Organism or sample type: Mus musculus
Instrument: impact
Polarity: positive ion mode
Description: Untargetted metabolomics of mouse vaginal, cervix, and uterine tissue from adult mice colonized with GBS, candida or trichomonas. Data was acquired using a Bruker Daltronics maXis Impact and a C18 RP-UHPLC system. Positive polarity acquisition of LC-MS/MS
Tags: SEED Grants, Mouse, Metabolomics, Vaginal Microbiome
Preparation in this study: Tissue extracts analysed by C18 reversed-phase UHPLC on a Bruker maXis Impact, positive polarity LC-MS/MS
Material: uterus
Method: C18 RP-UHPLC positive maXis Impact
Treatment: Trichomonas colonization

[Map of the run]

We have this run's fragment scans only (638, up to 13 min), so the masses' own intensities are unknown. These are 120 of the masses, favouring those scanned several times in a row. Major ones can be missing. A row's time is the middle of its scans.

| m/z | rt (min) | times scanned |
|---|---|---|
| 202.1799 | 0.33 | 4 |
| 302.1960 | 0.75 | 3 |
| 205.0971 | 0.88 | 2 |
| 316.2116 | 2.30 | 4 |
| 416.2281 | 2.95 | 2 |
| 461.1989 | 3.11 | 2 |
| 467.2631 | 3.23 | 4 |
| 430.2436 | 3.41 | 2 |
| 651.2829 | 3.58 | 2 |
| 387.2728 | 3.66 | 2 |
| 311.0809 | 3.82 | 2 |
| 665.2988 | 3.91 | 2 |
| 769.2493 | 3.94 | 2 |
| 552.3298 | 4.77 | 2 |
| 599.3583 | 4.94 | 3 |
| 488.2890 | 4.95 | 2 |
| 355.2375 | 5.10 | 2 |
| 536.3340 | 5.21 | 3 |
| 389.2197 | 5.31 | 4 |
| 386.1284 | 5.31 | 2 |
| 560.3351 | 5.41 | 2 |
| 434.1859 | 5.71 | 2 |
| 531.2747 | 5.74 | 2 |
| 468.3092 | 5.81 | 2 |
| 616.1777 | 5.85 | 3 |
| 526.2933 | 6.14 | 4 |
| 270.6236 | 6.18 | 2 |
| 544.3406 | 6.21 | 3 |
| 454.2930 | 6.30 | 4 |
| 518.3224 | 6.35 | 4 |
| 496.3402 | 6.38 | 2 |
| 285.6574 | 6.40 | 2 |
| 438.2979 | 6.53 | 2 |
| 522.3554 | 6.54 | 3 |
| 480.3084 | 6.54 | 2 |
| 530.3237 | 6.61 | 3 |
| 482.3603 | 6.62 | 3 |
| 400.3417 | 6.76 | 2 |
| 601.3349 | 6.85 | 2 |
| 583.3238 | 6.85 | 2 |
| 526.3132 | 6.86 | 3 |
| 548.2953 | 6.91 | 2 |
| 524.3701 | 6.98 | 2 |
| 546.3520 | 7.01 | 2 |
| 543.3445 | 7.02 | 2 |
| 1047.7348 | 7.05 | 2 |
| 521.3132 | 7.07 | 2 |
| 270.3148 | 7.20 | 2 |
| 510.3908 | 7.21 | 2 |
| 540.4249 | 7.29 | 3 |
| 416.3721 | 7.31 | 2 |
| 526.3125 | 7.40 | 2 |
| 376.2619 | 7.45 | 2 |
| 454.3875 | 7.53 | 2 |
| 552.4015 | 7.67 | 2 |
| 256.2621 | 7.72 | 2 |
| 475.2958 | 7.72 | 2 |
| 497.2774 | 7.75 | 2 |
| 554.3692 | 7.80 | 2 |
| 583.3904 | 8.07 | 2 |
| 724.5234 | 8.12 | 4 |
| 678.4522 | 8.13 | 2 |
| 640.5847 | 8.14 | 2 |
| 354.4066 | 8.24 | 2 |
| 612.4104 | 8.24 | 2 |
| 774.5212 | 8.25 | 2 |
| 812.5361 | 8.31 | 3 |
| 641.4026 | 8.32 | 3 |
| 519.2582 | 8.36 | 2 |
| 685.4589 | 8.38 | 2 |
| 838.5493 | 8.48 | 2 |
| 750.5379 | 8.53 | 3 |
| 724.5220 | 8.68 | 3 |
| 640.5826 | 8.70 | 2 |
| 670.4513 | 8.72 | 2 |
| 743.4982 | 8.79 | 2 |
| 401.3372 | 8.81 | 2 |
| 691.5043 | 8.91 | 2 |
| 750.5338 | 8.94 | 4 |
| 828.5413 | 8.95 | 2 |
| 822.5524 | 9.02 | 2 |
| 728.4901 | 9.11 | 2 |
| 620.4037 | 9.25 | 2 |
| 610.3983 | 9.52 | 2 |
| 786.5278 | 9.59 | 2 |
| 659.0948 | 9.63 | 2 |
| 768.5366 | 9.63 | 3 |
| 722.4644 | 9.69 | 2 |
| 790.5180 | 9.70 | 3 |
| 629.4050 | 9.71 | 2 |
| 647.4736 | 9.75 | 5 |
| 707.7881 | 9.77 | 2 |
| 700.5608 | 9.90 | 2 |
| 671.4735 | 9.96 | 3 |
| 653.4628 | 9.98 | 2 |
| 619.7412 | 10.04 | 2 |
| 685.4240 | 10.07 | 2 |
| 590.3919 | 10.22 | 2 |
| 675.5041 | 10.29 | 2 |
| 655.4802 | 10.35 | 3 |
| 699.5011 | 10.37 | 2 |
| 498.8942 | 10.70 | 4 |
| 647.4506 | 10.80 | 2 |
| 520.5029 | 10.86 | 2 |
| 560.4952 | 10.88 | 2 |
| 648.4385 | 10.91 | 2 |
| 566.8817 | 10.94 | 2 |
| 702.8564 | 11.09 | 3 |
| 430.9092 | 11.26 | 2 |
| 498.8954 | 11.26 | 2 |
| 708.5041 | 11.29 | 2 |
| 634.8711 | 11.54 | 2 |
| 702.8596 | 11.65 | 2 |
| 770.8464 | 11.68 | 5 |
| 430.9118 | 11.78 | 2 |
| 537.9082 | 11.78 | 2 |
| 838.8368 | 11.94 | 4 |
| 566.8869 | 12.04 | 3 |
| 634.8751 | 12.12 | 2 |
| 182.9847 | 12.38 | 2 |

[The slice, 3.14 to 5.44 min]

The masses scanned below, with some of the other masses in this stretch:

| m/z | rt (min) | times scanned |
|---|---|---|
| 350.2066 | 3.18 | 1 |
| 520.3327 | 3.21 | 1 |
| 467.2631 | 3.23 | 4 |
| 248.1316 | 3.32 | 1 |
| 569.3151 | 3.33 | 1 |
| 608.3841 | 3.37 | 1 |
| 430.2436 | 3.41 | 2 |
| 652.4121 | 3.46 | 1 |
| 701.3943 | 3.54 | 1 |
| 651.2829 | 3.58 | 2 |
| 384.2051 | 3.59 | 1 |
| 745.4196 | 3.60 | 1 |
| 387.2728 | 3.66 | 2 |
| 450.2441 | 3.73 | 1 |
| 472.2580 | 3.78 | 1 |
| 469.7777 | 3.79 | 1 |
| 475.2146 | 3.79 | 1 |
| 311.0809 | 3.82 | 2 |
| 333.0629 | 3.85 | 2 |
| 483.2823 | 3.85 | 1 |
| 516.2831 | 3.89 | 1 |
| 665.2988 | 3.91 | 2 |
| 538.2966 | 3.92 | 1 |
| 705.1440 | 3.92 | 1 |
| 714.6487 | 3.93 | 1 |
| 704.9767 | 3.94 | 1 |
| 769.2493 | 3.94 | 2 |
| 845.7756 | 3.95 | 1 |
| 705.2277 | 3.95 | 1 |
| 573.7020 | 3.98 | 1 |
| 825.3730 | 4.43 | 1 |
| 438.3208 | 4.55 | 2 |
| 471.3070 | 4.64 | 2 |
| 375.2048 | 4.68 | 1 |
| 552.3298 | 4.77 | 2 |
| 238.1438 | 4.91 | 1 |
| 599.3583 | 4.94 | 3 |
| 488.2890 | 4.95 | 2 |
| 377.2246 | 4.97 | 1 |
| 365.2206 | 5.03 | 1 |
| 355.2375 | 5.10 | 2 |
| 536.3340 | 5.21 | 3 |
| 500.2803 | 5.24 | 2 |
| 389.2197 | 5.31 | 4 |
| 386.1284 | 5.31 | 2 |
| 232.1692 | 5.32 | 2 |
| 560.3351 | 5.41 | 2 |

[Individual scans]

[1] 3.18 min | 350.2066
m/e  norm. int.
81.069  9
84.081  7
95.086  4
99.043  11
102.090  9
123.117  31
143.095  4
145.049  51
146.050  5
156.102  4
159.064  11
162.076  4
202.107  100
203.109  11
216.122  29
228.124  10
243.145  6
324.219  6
Ion C18H28N3O4+, likely [M+H]+ of C18H27N3O4; structure open. This scan alone may not settle the call.
Chance of each structure for C18H27N3O4 [M+H]+:
Leu-Ala-Phe, CC(C)CC(N)C(=O)NC(C)C(=O)NC(Cc1ccccc1)C(=O)O (0.06)
Phe-Ala-Ile, CCC(C)C(NC(=O)C(C)NC(=O)C(N)Cc1ccccc1)C(=O)O (0.06)
Phe-Ile-Ala, CCC(C)C(NC(=O)C(N)Cc1ccccc1)C(=O)NC(C)C(=O)O (0.04)
Ala-Phe-Leu, CC(C)CC(NC(=O)C(Cc1ccccc1)NC(=O)C(C)N)C(=O)O (0.04)
Phe-Leu-Ala, CC(C)CC(NC(=O)C(N)Cc1ccccc1)C(=O)NC(C)C(=O)O (0.04)
something else (0.76)
Peaks:
81.069 = C6H9+
84.081 = C5H10N+
95.086 = C7H11+
99.043 = C5H7O2+
102.090 = C5H12NO+
123.117 = C9H15+
145.049 = C6H9O4+
156.102 = C8H14NO2+
202.107 = C9H16NO4+
216.122 = C10H18NO4+
228.124 = C14H16N2O+•

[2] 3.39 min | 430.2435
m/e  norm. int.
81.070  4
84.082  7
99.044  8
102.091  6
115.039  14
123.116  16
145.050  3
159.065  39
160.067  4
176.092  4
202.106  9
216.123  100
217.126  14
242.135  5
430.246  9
[M+H]+ of C21H35NO8, probably COC(=O)CCC(=O)OCCN1C(C)(C)CC(OC(=O)CCC(=O)OC)CC1(C)C.
Chance of each structure for C21H35NO8 [M+H]+:
COC(=O)CCC(=O)OCCN1C(C)(C)CC(OC(=O)CCC(=O)OC)CC1(C)C (0.78)
something else (0.22)
Peaks:
84.082 = C5H10N+ tetrahydropyridinium (piperidine type)
99.044 = C5H7O2+
102.091 = C5H12NO+
115.039 = C5H7O3+
123.116 = C9H15+
159.065 = C7H11O4+
176.092 = C7H14NO4+
216.123 = C10H18NO4+
430.246 = precursor

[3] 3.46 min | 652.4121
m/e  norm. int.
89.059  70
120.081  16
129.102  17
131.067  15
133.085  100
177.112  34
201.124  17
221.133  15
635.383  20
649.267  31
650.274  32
[M+NH4]+ of C28H58O15; best candidate, uncertain: HO-PEG14-OH, OCCOCCOCCOCCOCCOCCOCCOCCOCCOCCOCCOCCOCCOCCO.
Chance of each structure for C28H58O15 [M+NH4]+:
HO-PEG14-OH, OCCOCCOCCOCCOCCOCCOCCOCCOCCOCCOCCOCCOCCOCCO (0.66)
something else (0.34)
Peaks:
89.059 = C4H9O2+
133.085 = C6H13O3+
177.112 = C8H17O4+
221.133 = C17H17+
635.383 = C28H59O15+ loss of NH3

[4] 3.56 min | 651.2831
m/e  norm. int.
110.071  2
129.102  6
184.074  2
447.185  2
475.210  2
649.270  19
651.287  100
By mass alone: 129.102 C6H13N2O+. Candidate ion formulas, none certain: C40H40N2NaO5+ 0.31.

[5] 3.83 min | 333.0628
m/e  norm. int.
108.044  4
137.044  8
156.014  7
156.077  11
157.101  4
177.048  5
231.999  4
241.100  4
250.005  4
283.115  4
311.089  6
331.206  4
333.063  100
Likely Sulfadimethoxine, COc1cc(NS(=O)(=O)c2ccc(N)cc2)nc(OC)n1 or a close isomer (C12H14N4O4S, [M+Na]+). This scan alone may not settle the call.
Chance of each structure for C12H14N4O4S [M+Na]+:
Sulfadimethoxine, COc1cc(NS(=O)(=O)c2ccc(N)cc2)nc(OC)n1 (0.29)
sulphamoprine, COc1cc(OC)nc(NS(=O)(=O)c2ccc(N)cc2)n1 (0.03)
something else (0.68)
Peaks:
108.044 = C6H6NO+
156.077 = C6H10N3O2+
177.048 = C9H9N2S+
333.063 = precursor

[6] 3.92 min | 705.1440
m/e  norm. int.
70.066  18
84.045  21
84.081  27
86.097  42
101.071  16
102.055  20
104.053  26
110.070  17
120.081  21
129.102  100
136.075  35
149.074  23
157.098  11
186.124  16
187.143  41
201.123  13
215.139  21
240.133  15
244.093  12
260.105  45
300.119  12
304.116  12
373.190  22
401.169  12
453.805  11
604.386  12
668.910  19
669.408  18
By mass alone: 120.081 C8H10N+, 102.055 C4H8NO2+, 101.071 C4H9N2O+, 86.097 C5H12N+, 84.081 C5H10N+, 84.045 C4H6NO+, 70.066 C4H8N+. Possible markers: 120.081 (phenylalanine immonium), 86.097 (leucine or isoleucine immonium), 84.081 (lysine or pipecolate immonium).

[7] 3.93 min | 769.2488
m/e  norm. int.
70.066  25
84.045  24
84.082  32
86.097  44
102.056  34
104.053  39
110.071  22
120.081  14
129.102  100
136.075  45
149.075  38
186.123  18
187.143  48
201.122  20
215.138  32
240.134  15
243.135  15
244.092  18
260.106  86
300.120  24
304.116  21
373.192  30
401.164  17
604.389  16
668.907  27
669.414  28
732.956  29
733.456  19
By mass alone: 120.081 C8H10N+, 102.056 C4H8NO2+, 86.097 C5H12N+, 84.082 C5H10N+, 84.045 C4H6NO+. Possible markers: 86.097 (leucine or isoleucine immonium), 84.082 (lysine or pipecolate immonium), 84.045 (glutamate or glutamine fragment).

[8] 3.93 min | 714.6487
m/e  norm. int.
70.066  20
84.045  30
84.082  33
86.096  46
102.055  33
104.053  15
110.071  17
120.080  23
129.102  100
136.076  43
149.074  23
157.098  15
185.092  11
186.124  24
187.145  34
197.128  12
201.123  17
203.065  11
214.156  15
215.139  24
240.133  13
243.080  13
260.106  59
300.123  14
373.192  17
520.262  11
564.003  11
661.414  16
By mass alone: 120.080 C8H10N+, 110.071 C5H8N3+, 102.055 C4H8NO2+, 86.096 C5H12N+, 84.082 C5H10N+, 84.045 C4H6NO+. Possible markers: 120.080 (phenylalanine immonium), 110.071 (histidine immonium), 86.096 (leucine or isoleucine immonium).

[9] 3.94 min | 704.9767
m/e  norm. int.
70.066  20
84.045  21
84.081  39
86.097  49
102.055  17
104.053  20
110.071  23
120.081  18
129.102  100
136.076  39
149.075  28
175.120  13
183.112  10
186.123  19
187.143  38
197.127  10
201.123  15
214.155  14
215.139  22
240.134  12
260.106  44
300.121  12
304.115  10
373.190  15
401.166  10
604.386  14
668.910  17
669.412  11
By mass alone: 136.076 C8H10NO+, 120.081 C8H10N+, 102.055 C4H8NO2+, 86.097 C5H12N+, 84.081 C5H10N+, 84.045 C4H6NO+, 70.066 C4H8N+. Possible markers: 136.076 (tyrosine immonium), 120.081 (phenylalanine immonium), 86.097 (leucine or isoleucine immonium).

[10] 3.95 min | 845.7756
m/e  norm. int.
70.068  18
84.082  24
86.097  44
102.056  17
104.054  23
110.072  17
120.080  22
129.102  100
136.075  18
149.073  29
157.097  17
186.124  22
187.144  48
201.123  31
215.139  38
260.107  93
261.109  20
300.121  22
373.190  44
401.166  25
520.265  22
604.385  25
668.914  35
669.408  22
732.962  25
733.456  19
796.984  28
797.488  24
By mass alone: 120.080 C8H10N+, 84.082 C5H10N+. Possible markers: 120.080 (phenylalanine immonium), 84.082 (lysine or pipecolate immonium).

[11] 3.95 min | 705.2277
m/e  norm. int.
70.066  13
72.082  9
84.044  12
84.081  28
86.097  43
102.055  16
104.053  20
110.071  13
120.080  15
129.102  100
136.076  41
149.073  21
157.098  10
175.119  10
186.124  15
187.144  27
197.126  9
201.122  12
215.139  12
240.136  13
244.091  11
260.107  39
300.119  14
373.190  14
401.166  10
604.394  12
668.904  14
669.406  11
By mass alone: 120.080 C8H10N+, 110.071 C5H8N3+, 102.055 C4H8NO2+, 86.097 C5H12N+, 84.081 C5H10N+, 84.044 C4H6NO+, 70.066 C4H8N+. Possible markers: 120.080 (phenylalanine immonium), 86.097 (leucine or isoleucine immonium), 84.081 (lysine or pipecolate immonium).

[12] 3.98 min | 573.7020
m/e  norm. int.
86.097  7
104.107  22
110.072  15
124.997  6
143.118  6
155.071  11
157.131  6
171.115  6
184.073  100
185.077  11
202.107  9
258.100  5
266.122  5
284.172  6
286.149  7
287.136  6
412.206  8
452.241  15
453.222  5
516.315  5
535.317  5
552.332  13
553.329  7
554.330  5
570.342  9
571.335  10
By mass alone: 143.118 C7H15N2O+, 104.107 C5H14NO+, 86.097 C5H12N+. Possible markers: 104.107 (choline).

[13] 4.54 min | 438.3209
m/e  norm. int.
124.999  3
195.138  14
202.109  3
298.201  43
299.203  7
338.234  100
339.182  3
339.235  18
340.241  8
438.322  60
Candidate ion formulas, none certain: C25H44NO5+ 0.66. Under C25H44NO5+: peaks explained: 338.234 C19H32NO4+, 298.201 C16H28NO4+, 195.138 C12H19O2+.

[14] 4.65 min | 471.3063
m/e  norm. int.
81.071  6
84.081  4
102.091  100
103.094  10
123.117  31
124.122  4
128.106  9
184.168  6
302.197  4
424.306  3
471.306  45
Ion C24H43N2O7+, likely [M+H]+ of C24H42N2O7; structure open.
Peaks:
81.071 = C6H9+
102.091 = C5H12NO+
123.117 = C9H15+
128.106 = C7H14NO+
302.197 = C15H28NO5+
471.306 = precursor

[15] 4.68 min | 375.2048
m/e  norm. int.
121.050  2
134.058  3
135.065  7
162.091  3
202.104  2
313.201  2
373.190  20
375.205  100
Ion formula probably C24H27N2O2+. This scan alone may not settle the call.

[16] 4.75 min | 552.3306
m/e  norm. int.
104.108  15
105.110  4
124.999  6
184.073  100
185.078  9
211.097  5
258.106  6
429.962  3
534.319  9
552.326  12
A weak lead: LPC 18:2;O2, C26H50NO9P, [M+H]+.
Peaks:
124.999 = C2H6O4P+
211.097 = C11H15O4+
534.319 = C26H49NO8P+ loss of H2O
552.326 = precursor

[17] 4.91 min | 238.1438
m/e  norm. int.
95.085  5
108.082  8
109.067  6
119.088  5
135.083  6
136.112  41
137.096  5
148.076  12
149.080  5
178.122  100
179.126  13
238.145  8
Ion C13H20NO3+, likely [M+H]+ of C13H19NO3; structure open.
Peaks:
95.085 = C7H11+
136.112 = C9H14N+
137.096 = C9H13O+
148.076 = C9H10NO+ loss of C4H10O2
178.122 = C11H16NO+ loss of C2H4O2
238.145 = precursor

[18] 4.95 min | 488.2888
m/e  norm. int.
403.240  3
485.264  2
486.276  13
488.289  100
Ion formula probably C28H39N3NaO3+. This scan alone may not settle the call.

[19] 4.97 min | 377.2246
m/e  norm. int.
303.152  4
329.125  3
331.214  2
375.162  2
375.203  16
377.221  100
Ion formula probably C24H29N2O2+. This scan alone may not settle the call.

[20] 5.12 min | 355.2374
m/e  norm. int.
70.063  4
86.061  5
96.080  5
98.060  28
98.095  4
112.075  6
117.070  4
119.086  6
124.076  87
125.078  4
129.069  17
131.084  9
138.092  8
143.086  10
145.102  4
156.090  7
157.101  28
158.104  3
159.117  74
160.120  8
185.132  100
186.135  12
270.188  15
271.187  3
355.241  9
Ion formula probably C22H31N2O2+.
Peaks:
86.061 = C4H8NO+
96.080 = C6H10N+
98.060 = C5H8NO+
112.075 = C6H10NO+
117.070 = C9H9+
119.086 = C9H11+
124.076 = C7H10NO+
129.069 = C10H9+
138.092 = C8H12NO+
143.086 = C11H11+
145.102 = C11H13+
157.101 = C12H13+
159.117 = C12H15+
185.132 = C14H17+
355.241 = precursor

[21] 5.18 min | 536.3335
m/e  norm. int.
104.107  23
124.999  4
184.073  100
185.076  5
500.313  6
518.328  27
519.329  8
Ion C26H51NO8P+, likely [M+H]+ of C26H50NO8P; structure open. Likely class: Glycerophospholipids.
Peaks:
104.107 = C5H14NO+
124.999 = C2H6O4P+
500.313 = C26H47NO6P+ loss of 2 H2O

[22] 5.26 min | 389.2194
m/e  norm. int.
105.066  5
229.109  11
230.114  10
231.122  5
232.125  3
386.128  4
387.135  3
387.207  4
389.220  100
Ion formula probably C21H25N8+. This scan alone may not settle the call.

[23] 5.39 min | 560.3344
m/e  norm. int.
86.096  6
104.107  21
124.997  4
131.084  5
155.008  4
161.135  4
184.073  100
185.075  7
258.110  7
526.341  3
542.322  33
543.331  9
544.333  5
Ion C28H51NO8P+, likely [M+H]+ of C28H50NO8P; structure open.
Peaks:
86.096 = C5H12N+
104.107 = C5H14NO+
131.084 = C10H11+
258.110 = C8H21NO6P+
542.322 = C28H49NO7P+ loss of H2O

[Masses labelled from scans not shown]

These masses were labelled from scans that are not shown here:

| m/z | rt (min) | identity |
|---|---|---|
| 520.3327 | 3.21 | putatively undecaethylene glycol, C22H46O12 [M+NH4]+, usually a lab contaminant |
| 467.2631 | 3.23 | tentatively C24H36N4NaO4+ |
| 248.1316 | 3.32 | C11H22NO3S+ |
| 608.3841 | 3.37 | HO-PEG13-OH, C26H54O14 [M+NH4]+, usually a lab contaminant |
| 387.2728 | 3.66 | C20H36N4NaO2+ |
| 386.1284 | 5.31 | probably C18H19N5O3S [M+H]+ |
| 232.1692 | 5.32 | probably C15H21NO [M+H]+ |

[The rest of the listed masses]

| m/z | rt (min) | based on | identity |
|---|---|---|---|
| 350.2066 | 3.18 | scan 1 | probably C18H27N3O4 [M+H]+ |
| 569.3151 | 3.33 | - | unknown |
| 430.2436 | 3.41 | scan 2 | likely COC(=O)CCC(=O)OCCN1C(C)(C)CC(OC(=O)CCC(=O)OC)CC1(C)C, C21H35NO8 [M+H]+, usually a lab contaminant |
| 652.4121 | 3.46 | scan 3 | tentatively HO-PEG14-OH, C28H58O15 [M+NH4]+, usually a lab contaminant |
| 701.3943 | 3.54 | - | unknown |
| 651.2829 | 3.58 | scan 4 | unknown |
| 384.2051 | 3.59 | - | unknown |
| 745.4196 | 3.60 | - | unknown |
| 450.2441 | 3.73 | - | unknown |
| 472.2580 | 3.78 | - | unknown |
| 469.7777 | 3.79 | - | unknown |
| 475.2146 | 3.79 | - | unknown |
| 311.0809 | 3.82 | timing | probably [M+H]+ of the molecule that gives 333.0629 (likely Sulfadimethoxine or an isomer), often an added standard |
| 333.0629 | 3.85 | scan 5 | likely Sulfadimethoxine or an isomer, C12H14N4O4S [M+Na]+, often an added standard |
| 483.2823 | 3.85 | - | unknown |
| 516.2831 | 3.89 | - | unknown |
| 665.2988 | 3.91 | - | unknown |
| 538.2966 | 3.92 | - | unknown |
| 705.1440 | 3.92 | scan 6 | unknown |
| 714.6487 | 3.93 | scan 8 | unknown |
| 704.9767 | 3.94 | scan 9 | unknown |
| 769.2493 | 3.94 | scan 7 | unknown |
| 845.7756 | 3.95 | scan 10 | unknown |
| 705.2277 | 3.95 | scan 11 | unknown |
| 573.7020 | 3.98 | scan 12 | unknown |
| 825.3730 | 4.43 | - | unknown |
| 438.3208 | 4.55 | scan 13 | unknown |
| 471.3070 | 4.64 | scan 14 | probably C24H42N2O7 [M+H]+ |
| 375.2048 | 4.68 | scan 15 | tentatively C24H27N2O2+ |
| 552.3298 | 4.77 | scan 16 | tentatively LPC 18:2;O2, C26H50NO9P [M+H]+ |
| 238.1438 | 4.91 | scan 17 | probably C13H19NO3 [M+H]+ |
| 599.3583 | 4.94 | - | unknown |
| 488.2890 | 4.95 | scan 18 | tentatively C28H39N3NaO3+ |
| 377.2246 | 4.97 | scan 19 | tentatively C24H29N2O2+ |
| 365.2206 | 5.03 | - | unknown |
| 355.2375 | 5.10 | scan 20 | tentatively C22H31N2O2+ |
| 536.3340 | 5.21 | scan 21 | probably C26H50NO8P [M+H]+ |
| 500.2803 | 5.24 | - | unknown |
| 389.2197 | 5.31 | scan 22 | tentatively C21H25N8+ |
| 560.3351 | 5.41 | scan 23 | probably C28H50NO8P [M+H]+ |

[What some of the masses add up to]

- At 3.85 min, 2 masses probably come from one molecule, likely Sulfadimethoxine or an isomer (C12H14N4O4S), often an added standard: 333.0629 [M+Na]+ and 311.0809 [M+H]+.